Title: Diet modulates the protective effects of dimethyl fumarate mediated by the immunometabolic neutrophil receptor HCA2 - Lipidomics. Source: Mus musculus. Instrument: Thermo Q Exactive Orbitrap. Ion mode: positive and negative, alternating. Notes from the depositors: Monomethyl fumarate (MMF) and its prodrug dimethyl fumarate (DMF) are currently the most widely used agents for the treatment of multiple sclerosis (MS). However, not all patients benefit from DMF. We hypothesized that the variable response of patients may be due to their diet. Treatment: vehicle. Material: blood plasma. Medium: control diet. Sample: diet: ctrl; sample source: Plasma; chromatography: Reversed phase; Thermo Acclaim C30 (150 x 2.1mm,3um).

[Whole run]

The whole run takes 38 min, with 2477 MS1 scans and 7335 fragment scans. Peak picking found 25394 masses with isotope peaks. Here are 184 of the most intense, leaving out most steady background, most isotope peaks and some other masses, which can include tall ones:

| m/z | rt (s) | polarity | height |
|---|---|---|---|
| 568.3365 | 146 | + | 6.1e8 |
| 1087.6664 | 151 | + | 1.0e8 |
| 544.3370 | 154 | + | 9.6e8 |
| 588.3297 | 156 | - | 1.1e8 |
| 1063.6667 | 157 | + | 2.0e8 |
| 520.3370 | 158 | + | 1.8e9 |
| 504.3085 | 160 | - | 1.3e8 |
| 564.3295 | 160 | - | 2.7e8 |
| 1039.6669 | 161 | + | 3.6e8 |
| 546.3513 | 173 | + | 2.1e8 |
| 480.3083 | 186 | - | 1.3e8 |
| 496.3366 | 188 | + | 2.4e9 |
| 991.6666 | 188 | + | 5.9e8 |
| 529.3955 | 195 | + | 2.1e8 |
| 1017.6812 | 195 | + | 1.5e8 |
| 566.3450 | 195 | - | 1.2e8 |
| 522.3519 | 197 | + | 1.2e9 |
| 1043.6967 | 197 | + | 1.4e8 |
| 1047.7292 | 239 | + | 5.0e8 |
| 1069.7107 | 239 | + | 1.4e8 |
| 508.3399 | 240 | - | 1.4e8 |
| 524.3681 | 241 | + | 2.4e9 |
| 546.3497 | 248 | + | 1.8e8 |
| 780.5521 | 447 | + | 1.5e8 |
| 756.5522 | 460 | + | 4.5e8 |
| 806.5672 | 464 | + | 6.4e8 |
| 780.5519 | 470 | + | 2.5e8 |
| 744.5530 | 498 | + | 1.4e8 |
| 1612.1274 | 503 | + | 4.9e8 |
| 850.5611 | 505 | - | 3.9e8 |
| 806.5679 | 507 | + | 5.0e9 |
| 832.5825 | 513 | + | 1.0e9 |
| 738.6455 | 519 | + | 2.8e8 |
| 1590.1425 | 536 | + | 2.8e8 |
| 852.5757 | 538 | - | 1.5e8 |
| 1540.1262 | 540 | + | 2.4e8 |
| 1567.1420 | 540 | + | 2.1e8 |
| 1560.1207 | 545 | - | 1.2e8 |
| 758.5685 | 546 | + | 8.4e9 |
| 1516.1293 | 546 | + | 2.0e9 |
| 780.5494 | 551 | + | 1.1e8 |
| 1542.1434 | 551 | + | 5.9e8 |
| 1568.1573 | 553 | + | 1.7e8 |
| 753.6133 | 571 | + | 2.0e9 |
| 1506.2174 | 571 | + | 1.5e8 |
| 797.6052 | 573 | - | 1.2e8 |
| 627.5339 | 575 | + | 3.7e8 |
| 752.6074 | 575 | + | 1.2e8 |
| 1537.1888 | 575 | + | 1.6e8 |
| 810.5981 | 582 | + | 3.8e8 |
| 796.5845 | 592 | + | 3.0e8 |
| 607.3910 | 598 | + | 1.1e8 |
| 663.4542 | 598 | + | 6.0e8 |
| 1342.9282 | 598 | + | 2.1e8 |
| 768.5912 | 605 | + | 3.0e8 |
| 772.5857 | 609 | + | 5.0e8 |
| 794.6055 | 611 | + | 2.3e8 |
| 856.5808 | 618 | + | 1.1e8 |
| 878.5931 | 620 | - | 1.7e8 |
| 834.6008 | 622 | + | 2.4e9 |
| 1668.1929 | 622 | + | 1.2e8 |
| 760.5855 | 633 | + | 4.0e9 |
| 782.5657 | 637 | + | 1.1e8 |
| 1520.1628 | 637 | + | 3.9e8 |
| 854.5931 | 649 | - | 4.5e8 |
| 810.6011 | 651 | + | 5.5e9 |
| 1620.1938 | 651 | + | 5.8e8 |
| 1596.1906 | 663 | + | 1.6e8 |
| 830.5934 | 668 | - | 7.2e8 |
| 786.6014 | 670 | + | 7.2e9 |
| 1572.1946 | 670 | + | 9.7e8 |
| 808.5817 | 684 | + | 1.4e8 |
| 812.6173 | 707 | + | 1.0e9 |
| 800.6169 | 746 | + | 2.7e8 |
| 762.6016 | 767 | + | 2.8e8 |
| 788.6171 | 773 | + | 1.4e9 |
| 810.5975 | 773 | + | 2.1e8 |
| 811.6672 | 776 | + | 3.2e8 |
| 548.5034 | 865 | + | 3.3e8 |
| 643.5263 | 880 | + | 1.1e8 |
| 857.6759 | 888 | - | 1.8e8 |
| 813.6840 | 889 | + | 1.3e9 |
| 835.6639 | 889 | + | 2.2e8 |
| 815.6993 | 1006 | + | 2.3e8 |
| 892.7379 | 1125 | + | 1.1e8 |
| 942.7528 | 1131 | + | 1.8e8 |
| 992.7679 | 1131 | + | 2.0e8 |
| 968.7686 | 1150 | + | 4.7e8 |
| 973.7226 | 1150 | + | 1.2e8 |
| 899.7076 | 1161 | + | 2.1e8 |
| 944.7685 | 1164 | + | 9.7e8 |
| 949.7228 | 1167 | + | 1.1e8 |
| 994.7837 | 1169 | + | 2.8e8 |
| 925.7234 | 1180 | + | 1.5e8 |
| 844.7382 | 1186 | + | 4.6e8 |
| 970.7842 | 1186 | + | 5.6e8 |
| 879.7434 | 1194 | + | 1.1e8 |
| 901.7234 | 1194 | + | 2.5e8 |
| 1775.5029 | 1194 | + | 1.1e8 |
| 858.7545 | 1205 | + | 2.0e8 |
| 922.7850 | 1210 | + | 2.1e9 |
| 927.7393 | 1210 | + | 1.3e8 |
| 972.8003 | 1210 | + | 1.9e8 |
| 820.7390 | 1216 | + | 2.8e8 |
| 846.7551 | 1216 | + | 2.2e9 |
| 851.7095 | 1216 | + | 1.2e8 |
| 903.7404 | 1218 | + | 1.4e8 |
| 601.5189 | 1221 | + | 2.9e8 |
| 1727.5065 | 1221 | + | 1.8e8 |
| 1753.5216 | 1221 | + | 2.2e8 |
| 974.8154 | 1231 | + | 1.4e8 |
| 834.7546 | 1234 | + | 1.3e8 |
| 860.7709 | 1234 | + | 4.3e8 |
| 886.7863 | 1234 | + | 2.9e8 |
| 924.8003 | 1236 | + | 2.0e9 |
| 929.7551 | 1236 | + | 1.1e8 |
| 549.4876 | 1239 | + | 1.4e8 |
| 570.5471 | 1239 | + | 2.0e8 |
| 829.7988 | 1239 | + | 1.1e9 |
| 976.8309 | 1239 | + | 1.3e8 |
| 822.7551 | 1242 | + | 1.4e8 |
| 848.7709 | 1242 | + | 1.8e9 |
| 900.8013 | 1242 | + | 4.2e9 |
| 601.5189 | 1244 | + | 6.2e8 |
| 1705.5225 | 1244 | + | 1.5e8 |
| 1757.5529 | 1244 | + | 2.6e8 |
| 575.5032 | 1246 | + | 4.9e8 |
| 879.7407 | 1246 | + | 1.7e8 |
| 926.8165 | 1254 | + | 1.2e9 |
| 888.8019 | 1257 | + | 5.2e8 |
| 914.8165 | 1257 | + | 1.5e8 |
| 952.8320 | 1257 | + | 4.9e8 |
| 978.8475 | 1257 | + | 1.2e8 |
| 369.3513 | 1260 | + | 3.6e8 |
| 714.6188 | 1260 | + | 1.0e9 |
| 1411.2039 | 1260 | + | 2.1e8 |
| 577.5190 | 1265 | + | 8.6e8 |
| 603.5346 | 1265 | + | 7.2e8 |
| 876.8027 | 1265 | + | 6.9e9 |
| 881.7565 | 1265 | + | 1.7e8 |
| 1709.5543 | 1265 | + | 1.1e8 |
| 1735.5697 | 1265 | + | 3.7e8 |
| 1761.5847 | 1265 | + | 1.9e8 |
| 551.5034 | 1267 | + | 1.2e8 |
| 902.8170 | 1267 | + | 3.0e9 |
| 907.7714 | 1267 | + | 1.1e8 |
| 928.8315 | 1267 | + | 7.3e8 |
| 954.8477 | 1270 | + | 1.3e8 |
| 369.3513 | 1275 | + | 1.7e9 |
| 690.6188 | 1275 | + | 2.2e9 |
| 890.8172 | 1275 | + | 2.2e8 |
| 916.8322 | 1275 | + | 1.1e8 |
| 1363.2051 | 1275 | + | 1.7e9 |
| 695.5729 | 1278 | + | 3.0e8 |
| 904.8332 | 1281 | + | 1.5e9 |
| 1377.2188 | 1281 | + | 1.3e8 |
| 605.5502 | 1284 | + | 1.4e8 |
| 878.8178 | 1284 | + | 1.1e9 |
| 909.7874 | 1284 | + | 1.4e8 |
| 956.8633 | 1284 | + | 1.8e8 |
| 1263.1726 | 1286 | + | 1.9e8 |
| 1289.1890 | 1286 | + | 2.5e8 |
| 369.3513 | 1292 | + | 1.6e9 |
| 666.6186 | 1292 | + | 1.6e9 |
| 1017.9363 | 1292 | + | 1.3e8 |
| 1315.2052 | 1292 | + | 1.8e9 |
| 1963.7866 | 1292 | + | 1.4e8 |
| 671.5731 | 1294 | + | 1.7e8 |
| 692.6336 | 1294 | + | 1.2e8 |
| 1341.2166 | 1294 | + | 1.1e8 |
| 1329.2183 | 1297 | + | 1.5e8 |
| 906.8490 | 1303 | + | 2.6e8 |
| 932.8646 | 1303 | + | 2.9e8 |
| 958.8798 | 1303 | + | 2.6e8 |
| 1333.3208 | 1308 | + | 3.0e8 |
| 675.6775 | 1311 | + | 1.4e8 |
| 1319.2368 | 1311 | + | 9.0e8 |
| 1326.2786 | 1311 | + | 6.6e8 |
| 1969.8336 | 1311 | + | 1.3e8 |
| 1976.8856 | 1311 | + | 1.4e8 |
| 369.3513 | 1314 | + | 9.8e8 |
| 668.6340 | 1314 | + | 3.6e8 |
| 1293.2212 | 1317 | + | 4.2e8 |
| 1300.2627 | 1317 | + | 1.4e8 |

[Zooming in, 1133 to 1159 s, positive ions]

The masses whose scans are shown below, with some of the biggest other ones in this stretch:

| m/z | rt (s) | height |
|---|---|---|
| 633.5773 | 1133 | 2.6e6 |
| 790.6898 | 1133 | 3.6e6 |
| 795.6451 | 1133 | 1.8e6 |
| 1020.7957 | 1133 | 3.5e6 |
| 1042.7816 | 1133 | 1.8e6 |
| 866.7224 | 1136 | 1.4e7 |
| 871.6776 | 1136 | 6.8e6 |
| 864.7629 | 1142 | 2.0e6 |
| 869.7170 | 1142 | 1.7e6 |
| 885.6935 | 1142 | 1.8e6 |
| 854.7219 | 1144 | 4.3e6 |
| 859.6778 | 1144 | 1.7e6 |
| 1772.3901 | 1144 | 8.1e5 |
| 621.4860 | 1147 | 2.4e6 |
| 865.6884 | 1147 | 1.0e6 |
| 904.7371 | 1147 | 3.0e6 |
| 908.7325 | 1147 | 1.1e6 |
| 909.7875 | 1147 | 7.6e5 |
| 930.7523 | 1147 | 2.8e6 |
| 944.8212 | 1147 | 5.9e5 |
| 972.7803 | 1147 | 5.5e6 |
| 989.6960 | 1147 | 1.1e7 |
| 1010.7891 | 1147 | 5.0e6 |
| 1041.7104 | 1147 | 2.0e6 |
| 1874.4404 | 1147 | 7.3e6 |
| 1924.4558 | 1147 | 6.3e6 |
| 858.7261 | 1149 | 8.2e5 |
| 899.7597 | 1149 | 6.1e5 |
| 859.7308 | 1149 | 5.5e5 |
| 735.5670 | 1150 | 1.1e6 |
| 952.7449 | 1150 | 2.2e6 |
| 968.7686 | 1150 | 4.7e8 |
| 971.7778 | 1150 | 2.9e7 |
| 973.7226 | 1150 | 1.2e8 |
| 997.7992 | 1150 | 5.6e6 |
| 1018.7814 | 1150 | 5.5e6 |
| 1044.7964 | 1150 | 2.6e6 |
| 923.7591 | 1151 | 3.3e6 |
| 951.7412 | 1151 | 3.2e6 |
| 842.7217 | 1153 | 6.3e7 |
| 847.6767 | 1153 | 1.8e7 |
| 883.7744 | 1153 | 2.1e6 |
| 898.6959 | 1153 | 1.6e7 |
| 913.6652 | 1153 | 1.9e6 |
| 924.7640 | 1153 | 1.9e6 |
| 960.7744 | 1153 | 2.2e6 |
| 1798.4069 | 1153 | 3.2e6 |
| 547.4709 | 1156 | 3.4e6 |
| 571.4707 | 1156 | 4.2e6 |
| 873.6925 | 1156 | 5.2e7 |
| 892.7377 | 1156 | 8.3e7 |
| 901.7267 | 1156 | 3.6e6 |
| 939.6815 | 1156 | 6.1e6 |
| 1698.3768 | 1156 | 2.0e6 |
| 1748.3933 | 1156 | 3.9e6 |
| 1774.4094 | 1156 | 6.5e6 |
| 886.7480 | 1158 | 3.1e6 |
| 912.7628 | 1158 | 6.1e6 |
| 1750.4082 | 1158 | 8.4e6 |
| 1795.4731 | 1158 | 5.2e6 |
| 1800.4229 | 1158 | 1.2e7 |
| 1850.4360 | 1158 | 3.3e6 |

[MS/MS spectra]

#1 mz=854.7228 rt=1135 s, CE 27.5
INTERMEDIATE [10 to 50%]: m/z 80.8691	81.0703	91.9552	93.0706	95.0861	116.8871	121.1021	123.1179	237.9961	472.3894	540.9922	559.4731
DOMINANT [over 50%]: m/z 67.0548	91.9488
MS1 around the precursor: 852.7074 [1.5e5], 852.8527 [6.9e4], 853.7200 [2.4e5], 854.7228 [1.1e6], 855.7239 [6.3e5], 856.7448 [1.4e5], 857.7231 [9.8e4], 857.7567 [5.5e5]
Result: Tentative composition C54H96NO6+. (p = 0.71).
Assigned peaks: 559.4731 = C36H63O4+ | 472.3894 = C31H52O3+• | 123.1179 = C9H15+ | 121.1021 = C9H13+ | 95.0861 = C7H11+ | 93.0706 = C7H9+ | 81.0703 = C6H9+ | 67.0548 = C5H7+

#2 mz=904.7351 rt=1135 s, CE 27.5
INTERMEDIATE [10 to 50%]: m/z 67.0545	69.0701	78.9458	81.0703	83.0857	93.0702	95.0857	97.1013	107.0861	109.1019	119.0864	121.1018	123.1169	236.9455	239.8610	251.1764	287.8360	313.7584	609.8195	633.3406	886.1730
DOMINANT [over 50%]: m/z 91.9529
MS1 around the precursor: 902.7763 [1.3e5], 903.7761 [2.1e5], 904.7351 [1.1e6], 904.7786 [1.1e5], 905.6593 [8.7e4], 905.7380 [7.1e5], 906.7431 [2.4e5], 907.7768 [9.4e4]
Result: Tentative composition C58H98NO6+. (p = 0.86). Likely class: Glycerolipids. A better scan would help confirm this.
Assigned peaks: 123.1169 = C9H15+ | 121.1018 = C9H13+ | 119.0864 = C9H11+ | 109.1019 = C8H13+ | 107.0861 = C8H11+ | 97.1013 = C7H13+ | 95.0857 = C7H11+ | 93.0702 = C7H9+ | 83.0857 = C6H11+ | 81.0703 = C6H9+ | 69.0701 = C5H9+ | 67.0545 = C5H7+

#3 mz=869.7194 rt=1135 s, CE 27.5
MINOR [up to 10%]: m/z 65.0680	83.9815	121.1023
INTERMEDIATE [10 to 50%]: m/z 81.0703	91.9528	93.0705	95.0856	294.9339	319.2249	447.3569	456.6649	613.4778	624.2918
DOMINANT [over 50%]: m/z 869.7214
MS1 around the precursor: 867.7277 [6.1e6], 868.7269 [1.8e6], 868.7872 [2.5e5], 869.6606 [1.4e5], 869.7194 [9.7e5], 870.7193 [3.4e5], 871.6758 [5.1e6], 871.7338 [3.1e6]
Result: Small ions: 121.1023 C9H13+, 95.0856 C7H11+, 93.0705 C7H9+, 81.0703 C6H9+. No confident formula. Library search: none.

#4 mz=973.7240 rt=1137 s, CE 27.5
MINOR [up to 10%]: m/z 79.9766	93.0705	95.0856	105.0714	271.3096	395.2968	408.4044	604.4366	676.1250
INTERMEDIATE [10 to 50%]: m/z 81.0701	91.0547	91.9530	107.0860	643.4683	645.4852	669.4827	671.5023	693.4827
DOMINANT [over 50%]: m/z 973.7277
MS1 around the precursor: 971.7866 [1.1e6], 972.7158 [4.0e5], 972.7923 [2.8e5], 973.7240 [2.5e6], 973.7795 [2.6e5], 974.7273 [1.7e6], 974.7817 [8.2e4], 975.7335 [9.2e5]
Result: The ion is C63H98NaO6+. A better scan would help confirm this. (p = 0.92).
Assigned peaks: 973.7277 = precursor | 693.4827 = C45H66NaO4+ | 669.4827 = C43H66NaO4+ | 643.4683 = C41H64NaO4+ | 395.2968 = C27H39O2+ | 107.0860 = C8H11+ | 105.0714 = C8H9+ | 95.0856 = C7H11+ | 93.0705 = C7H9+ | 91.0547 = C7H7+ | 81.0701 = C6H9+

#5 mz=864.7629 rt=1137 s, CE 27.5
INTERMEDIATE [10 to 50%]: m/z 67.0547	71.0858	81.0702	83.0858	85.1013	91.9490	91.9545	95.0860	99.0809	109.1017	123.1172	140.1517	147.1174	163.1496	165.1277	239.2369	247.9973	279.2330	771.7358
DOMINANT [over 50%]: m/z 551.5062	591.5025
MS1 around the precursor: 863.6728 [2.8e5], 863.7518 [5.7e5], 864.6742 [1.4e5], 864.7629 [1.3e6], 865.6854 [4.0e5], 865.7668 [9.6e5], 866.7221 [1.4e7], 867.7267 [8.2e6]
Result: Tentative composition C53H102NO7+. The call may need more than this one scan. (p = 0.66).
Assigned peaks: 591.5025 = C37H67O5+ | 551.5062 = C35H67O4+ | 279.2330 = C18H31O2+ | 239.2369 = C16H31O+ | 165.1277 = C11H17O+ | 163.1496 = C12H19+ | 147.1174 = C11H15+ | 123.1172 = C9H15+ | 109.1017 = C8H13+ | 99.0809 = C6H11O+ | 95.0860 = C7H11+ | 85.1013 = C6H13+ | 83.0858 = C6H11+ | 81.0702 = C6H9+ | 71.0858 = C5H11+ | 67.0547 = C5H7+

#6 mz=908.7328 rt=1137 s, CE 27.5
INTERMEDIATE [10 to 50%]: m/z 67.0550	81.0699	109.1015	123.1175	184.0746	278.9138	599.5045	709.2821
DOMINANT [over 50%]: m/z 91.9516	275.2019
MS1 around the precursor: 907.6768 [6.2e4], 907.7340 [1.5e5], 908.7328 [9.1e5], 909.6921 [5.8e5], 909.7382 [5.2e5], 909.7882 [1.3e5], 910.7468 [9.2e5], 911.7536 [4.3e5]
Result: Small ions: 123.1175 C9H15+, 109.1015 C8H13+, 81.0699 C6H9+, 67.0550 C5H7+. No confident formula. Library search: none.

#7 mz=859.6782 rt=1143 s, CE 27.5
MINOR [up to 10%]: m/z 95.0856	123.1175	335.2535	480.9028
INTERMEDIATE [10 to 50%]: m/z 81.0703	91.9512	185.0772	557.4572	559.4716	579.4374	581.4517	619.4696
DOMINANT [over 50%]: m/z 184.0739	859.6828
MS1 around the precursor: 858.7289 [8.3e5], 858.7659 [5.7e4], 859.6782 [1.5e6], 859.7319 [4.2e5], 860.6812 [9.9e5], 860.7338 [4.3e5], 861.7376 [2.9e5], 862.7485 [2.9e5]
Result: Small ions: 123.1175 C9H15+, 95.0856 C7H11+, 81.0703 C6H9+. No confident formula. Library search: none.

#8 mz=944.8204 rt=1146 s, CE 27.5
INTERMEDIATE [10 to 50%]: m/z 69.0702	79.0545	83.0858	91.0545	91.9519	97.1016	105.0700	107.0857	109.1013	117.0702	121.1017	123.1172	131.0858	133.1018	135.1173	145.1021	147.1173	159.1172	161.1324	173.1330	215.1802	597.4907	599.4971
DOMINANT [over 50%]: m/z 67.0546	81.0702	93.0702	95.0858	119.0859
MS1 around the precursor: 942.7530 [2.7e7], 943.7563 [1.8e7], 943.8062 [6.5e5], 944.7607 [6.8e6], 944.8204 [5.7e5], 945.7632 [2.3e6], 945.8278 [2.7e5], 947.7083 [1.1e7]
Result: Small ions: 173.1330 C13H17+, 159.1172 C12H15+, 147.1173 C11H15+, 145.1021 C11H13+, 135.1173 C10H15+, 133.1018 C10H13+, 131.0858 C10H11+, 123.1172 C9H15+, 121.1017 C9H13+, 119.0859 C9H11+, 117.0702 C9H9+, 109.1013 C8H13+, 107.0857 C8H11+, 105.0700 C8H9+, 97.1016 C7H13+, 95.0858 C7H11+, 93.0702 C7H9+, 91.0545 C7H7+, 83.0858 C6H11+, 81.0702 C6H9+, 79.0545 C6H7+, 69.0702 C5H9+, 67.0546 C5H7+. No confident formula. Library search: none. The spectrum may be mixed.

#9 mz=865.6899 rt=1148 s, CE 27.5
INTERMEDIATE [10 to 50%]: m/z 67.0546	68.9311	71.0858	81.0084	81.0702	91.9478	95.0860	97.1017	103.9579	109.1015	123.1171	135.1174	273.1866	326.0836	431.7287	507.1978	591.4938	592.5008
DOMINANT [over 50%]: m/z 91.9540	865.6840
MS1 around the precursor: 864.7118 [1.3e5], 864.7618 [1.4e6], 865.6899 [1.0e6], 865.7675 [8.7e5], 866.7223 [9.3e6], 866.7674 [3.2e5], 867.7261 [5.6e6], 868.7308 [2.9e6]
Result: Small ions: 135.1174 C10H15+, 123.1171 C9H15+, 109.1015 C8H13+, 97.1017 C7H13+, 95.0860 C7H11+, 81.0702 C6H9+, 71.0858 C5H11+, 67.0546 C5H7+. No confident formula. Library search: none.

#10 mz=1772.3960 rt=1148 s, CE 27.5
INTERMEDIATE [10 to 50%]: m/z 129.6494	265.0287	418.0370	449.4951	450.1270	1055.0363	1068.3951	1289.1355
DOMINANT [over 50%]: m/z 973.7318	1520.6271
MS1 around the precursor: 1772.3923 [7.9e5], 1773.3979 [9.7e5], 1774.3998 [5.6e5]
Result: Tentative composition C114H188NaO12+. This ion alone may not settle the call. Much of the strong signal is not assigned to this ion.

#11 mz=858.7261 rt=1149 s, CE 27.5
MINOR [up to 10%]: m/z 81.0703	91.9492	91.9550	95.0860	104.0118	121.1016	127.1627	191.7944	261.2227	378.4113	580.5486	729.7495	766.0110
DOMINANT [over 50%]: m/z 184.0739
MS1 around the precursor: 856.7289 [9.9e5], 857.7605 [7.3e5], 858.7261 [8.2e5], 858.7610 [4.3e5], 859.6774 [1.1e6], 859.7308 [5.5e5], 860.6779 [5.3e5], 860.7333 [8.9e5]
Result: Level 3: PC O-42:1 | C50H100NO7P | [M+H]+. Only the total of carbons and double bonds is known.
Assigned peaks: 261.2227 = C18H29O+ | 184.0739 = C5H15NO4P+ | 121.1016 = C9H13+ | 95.0860 = C7H11+

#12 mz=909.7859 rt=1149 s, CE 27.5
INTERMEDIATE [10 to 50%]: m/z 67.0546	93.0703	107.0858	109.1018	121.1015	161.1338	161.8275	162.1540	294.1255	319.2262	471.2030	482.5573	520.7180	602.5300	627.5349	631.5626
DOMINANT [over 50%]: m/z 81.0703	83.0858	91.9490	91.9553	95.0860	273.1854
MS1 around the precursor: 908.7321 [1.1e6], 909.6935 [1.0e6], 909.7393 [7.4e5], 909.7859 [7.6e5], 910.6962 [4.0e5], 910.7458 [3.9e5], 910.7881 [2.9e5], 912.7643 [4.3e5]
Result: Tentative composition C57H106NaO6+. The call may need more than this one scan. (p = 0.66) The spectrum may be mixed.
Assigned peaks: 631.5626 = C39H76NaO4+ | 161.1338 = C12H17+ | 121.1015 = C9H13+ | 109.1018 = C8H13+ | 107.0858 = C8H11+ | 95.0860 = C7H11+ | 93.0703 = C7H9+ | 83.0858 = C6H11+ | 81.0703 = C6H9+ | 67.0546 = C5H7+

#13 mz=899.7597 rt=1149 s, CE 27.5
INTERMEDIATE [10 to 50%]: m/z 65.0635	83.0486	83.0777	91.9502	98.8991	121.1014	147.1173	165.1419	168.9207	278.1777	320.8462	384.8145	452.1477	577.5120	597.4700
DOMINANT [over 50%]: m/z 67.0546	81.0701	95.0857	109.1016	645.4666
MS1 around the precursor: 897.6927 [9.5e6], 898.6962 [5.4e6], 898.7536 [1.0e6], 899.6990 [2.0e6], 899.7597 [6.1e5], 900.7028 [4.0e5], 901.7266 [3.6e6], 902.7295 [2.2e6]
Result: Tentative composition C55H102NaO7+. The selected precursor is its M+2 isotope peak. The spectrum may be mixed.

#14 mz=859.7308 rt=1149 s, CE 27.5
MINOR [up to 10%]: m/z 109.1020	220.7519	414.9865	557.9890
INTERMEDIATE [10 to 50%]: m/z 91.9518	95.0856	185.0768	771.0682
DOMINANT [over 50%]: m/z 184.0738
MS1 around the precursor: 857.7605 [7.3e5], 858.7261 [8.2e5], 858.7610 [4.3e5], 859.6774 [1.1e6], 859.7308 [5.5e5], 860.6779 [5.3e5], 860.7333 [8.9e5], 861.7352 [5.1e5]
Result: Likely the lipid PC O-42:1 (C50H100NO7P, [M+H]+). The selected precursor is its M+1 isotope peak. (p = 0.70) The spectrum may be mixed.

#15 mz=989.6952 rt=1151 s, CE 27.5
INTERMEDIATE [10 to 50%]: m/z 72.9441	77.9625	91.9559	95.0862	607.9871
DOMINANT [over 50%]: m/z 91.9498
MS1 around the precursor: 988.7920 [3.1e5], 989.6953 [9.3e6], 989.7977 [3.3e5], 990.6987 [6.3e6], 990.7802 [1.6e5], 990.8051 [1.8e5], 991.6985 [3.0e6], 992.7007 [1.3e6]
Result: This mass peaks at the same time as that of scan 4, and together they fit one molecule, C63H98O6, as [M+Na]+ there and [M+K]+ here. The ion is then C63H98KO6+.

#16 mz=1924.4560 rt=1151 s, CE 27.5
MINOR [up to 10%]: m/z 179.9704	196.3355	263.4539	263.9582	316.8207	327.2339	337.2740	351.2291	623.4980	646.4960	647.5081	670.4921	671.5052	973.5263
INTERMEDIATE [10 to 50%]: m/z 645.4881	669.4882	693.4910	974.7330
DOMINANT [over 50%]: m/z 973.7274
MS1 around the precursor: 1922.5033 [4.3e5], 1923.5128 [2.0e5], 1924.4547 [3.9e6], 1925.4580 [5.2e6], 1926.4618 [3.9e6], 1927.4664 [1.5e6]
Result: This mass peaks at the same time as that of scan 4, and together they fit one molecule, C63H98O6, as [M+Na]+ there and [2M+Na]+ here. The ion is then C126H196NaO12+.

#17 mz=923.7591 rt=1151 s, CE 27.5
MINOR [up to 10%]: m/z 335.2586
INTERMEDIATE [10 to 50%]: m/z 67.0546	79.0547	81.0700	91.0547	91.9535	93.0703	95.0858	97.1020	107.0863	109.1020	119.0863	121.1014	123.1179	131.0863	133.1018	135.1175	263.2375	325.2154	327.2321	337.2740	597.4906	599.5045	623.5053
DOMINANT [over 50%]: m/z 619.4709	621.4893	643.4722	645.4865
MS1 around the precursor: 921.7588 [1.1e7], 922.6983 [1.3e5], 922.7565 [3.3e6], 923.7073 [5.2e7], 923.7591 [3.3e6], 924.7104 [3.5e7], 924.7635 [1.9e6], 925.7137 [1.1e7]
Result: Small ions: 135.1175 C10H15+, 133.1018 C10H13+, 131.0863 C10H11+, 123.1179 C9H15+, 121.1014 C9H13+, 119.0863 C9H11+, 109.1020 C8H13+, 107.0863 C8H11+, 97.1020 C7H13+, 95.0858 C7H11+, 93.0703 C7H9+, 91.0547 C7H7+, 81.0700 C6H9+, 79.0547 C6H7+, 67.0546 C5H7+. No confident formula. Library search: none. The spectrum may be mixed.

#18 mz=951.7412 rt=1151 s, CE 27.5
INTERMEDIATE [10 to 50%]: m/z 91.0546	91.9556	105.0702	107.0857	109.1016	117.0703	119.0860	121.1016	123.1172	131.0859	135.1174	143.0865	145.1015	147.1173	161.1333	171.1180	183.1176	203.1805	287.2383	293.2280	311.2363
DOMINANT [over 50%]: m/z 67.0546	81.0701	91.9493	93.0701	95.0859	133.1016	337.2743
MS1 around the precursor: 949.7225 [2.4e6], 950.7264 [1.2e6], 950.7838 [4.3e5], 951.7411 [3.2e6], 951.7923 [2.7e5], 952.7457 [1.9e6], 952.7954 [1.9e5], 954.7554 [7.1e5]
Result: The ion is C63H99O6+. This ion alone may not settle the call. (p = 0.91).
Assigned peaks: 337.2743 = C21H37O3+ | 311.2363 = C22H31O+ | 293.2280 = C22H29+ | 287.2383 = C20H31O+ | 203.1805 = C15H23+ | 183.1176 = C14H15+ | 171.1180 = C13H15+ | 161.1333 = C12H17+ | 147.1173 = C11H15+ | 145.1015 = C11H13+ | 143.0865 = C11H11+ | 135.1174 = C10H15+ | 133.1016 = C10H13+ | 131.0859 = C10H11+ | 123.1172 = C9H15+ | 121.1016 = C9H13+ | 119.0860 = C9H11+ | 117.0703 = C9H9+ | 109.1016 = C8H13+ | 107.0857 = C8H11+ | 105.0702 = C8H9+ | 95.0859 = C7H11+ | 93.0701 = C7H9+ | 91.0546 = C7H7+ | 81.0701 = C6H9+ | 67.0546 = C5H7+

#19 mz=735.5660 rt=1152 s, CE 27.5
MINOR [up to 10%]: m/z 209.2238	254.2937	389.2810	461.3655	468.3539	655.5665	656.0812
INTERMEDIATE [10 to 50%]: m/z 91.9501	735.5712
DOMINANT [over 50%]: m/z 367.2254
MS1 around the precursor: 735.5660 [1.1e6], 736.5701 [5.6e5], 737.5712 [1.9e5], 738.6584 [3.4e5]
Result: Ranked ion formulas (unconfirmed): C39H80N2O8P+ 0.09. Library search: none.

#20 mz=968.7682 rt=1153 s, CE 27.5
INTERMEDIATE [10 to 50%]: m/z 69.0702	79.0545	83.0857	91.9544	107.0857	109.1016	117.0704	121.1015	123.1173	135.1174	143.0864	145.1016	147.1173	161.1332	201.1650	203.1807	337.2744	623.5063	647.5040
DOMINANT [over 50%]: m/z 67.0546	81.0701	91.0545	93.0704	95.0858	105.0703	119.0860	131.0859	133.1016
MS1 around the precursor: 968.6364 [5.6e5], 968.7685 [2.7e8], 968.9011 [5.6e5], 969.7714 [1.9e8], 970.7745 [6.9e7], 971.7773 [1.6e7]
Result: This mass peaks at the same time as that of scan 4, and together they fit one molecule, C63H98O6, as [M+Na]+ there and [M+NH4]+ here. triacylglycerol; TG 60:12; C63H98O6; [M+NH4]+.
Assigned peaks: 647.5040 = C43H67O4+ | 623.5063 = C41H67O4+ | 337.2744 = C21H37O3+ | 203.1807 = C15H23+ | 201.1650 = C15H21+ | 161.1332 = C12H17+ | 147.1173 = C11H15+ | 145.1016 = C11H13+ | 143.0864 = C11H11+ | 135.1174 = C10H15+ | 133.1016 = C10H13+ | 131.0859 = C10H11+ | 123.1173 = C9H15+ | 121.1015 = C9H13+ | 119.0860 = C9H11+ | 117.0704 = C9H9+ | 109.1016 = C8H13+ | 107.0857 = C8H11+ | 105.0703 = C8H9+ | 95.0858 = C7H11+ | 93.0704 = C7H9+ | 91.0545 = C7H7+ | 83.0857 = C6H11+ | 81.0701 = C6H9+ | 79.0545 = C6H7+ | 69.0702 = C5H9+ | 67.0546 = C5H7+

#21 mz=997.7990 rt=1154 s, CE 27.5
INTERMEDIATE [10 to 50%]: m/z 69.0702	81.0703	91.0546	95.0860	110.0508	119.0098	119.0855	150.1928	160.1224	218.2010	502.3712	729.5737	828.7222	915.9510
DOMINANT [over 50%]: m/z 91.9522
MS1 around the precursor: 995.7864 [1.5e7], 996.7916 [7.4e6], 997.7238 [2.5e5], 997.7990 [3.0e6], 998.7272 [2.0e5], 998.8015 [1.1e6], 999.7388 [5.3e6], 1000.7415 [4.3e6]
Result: Tentative composition C64H105N2O6+. This ion alone may not settle the call. (p = 0.52).
Assigned peaks: 828.7222 = C56H94NO3+ | 729.5737 = C48H75NO4+• | 502.3712 = C34H48NO2+ | 119.0855 = C9H11+ | 119.0098 = C2H3N2O4+ | 95.0860 = C7H11+ | 91.0546 = C7H7+ | 81.0703 = C6H9+ | 69.0702 = C5H9+

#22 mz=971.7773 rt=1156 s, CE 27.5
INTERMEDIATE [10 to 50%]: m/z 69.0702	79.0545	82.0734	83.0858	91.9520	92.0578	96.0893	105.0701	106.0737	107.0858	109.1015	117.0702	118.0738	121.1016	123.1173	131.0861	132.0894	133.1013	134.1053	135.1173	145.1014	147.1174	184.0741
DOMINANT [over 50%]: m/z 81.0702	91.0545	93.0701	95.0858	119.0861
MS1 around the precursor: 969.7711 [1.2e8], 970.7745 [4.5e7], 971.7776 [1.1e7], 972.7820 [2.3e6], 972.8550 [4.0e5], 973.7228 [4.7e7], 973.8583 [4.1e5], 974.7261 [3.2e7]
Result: Small ions: 147.1174 C11H15+, 145.1014 C11H13+, 135.1173 C10H15+, 133.1013 C10H13+, 131.0861 C10H11+, 123.1173 C9H15+, 121.1016 C9H13+, 119.0861 C9H11+, 117.0702 C9H9+, 109.1015 C8H13+, 107.0858 C8H11+, 105.0701 C8H9+, 95.0858 C7H11+, 93.0701 C7H9+, 91.0545 C7H7+, 83.0858 C6H11+, 81.0702 C6H9+, 79.0545 C6H7+, 69.0702 C5H9+. No confident formula. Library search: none.

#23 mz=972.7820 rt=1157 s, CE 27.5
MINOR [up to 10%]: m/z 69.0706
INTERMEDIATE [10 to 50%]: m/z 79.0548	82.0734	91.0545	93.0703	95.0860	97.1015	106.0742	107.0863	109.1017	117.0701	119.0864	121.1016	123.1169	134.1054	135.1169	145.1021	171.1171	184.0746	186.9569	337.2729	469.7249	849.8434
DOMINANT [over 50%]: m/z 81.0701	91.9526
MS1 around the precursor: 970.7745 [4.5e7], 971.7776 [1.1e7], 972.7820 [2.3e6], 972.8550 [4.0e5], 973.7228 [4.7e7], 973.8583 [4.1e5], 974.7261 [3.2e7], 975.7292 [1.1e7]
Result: Small ions: 171.1171 C13H15+, 145.1021 C11H13+, 135.1169 C10H15+, 123.1169 C9H15+, 121.1016 C9H13+, 119.0864 C9H11+, 117.0701 C9H9+, 109.1017 C8H13+, 107.0863 C8H11+, 97.1015 C7H13+, 95.0860 C7H11+, 93.0703 C7H9+, 91.0545 C7H7+, 81.0701 C6H9+, 79.0548 C6H7+, 69.0706 C5H9+. No confident formula. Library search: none.

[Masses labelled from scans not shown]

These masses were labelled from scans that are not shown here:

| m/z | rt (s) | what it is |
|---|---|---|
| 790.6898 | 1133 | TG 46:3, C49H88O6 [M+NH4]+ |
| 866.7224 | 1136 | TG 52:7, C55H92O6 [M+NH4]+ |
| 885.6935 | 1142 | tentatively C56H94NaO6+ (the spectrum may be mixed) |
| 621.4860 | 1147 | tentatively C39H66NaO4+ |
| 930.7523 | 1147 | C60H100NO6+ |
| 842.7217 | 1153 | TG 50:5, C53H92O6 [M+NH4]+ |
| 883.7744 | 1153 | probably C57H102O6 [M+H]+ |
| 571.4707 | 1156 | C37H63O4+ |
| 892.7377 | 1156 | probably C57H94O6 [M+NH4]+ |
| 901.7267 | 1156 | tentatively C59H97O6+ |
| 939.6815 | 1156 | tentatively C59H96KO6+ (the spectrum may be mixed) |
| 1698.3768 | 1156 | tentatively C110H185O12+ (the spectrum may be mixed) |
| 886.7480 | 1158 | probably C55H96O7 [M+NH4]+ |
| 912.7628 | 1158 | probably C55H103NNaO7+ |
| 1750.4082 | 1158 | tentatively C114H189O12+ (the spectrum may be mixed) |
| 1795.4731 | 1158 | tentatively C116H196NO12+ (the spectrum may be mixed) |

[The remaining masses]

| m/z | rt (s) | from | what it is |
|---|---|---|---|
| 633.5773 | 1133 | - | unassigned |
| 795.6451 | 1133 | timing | probably [M+Na]+ of the molecule that gives 790.6898 (TG 46:3) |
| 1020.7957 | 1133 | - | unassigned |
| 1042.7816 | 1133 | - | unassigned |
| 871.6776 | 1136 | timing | probably [M+Na]+ of the molecule that gives 866.7224 (TG 52:7) |
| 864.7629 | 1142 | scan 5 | tentatively C53H102NO7+ |
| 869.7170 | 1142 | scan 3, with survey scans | probably an isotope peak of 866.7224 |
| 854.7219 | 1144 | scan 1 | tentatively C54H96NO6+ |
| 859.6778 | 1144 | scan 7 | unassigned |
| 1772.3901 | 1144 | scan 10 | tentatively C114H188NaO12+ (the spectrum may be mixed) |
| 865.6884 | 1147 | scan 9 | unassigned |
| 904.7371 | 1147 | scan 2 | tentatively C58H98NO6+ |
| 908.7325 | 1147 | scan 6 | unassigned |
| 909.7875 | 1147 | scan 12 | tentatively C57H106NaO6+ (the spectrum may be mixed) |
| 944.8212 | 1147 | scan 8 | unassigned |
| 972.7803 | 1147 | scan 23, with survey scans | probably an isotope peak of 968.7686 |
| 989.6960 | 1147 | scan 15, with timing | probably [M+K]+ of the molecule that gives 968.7686 (TG 60:12) |
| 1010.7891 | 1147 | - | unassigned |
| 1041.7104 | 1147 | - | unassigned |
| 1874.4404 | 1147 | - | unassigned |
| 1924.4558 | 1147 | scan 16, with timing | probably [2M+Na]+ of the molecule that gives 968.7686 (TG 60:12) |
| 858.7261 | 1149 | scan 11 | PC O-42:1, C50H100NO7P [M+H]+ |
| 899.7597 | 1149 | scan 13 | perhaps an isotope peak of C55H102NaO7+ |
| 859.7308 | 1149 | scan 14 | perhaps an isotope peak of C50H101NO7P+ |
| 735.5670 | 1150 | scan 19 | unassigned |
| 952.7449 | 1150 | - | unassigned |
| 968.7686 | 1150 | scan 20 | TG 60:12, C63H98O6 [M+NH4]+ |
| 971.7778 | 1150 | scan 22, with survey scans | probably an isotope peak of 968.7686 |
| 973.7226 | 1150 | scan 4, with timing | probably [M+Na]+ of the molecule that gives 968.7686 (TG 60:12) |
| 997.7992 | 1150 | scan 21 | tentatively C64H105N2O6+ |
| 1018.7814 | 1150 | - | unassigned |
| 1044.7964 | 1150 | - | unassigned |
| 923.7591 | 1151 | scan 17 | unassigned |
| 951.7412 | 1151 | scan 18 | probably C63H99O6+ |
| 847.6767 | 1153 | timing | probably [M+Na]+ of the molecule that gives 842.7217 (TG 50:5) |
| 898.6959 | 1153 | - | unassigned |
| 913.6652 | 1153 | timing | probably [M+K]+ of the molecule that gives 892.7377 (C57H94O6) |
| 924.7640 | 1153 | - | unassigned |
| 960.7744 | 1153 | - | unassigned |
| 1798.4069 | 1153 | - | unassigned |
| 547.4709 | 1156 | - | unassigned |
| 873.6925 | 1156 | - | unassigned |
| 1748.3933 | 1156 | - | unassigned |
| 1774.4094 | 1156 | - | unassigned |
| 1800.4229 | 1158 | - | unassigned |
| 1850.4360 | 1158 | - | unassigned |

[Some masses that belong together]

- At 1133 s, 2 masses probably come from one molecule, TG 46:3 (C49H88O6): 790.6898 [M+NH4]+ and 795.6451 [M+Na]+.
- At 1136 s, 2 masses probably come from one molecule, TG 52:7 (C55H92O6): 866.7224 [M+NH4]+ and 871.6776 [M+Na]+.
- At 1150 s, 4 masses probably come from one molecule, TG 60:12 (C63H98O6): 968.7686 [M+NH4]+, 973.7226 [M+Na]+, 989.6960 [M+K]+ and 1924.4558 [2M+Na]+.
- At 1153 s, 2 masses probably come from one molecule, TG 50:5 (C53H92O6): 842.7217 [M+NH4]+ and 847.6767 [M+Na]+.
- At 1156 s, 2 masses probably come from one molecule, C57H94O6: 892.7377 [M+NH4]+ and 913.6652 [M+K]+.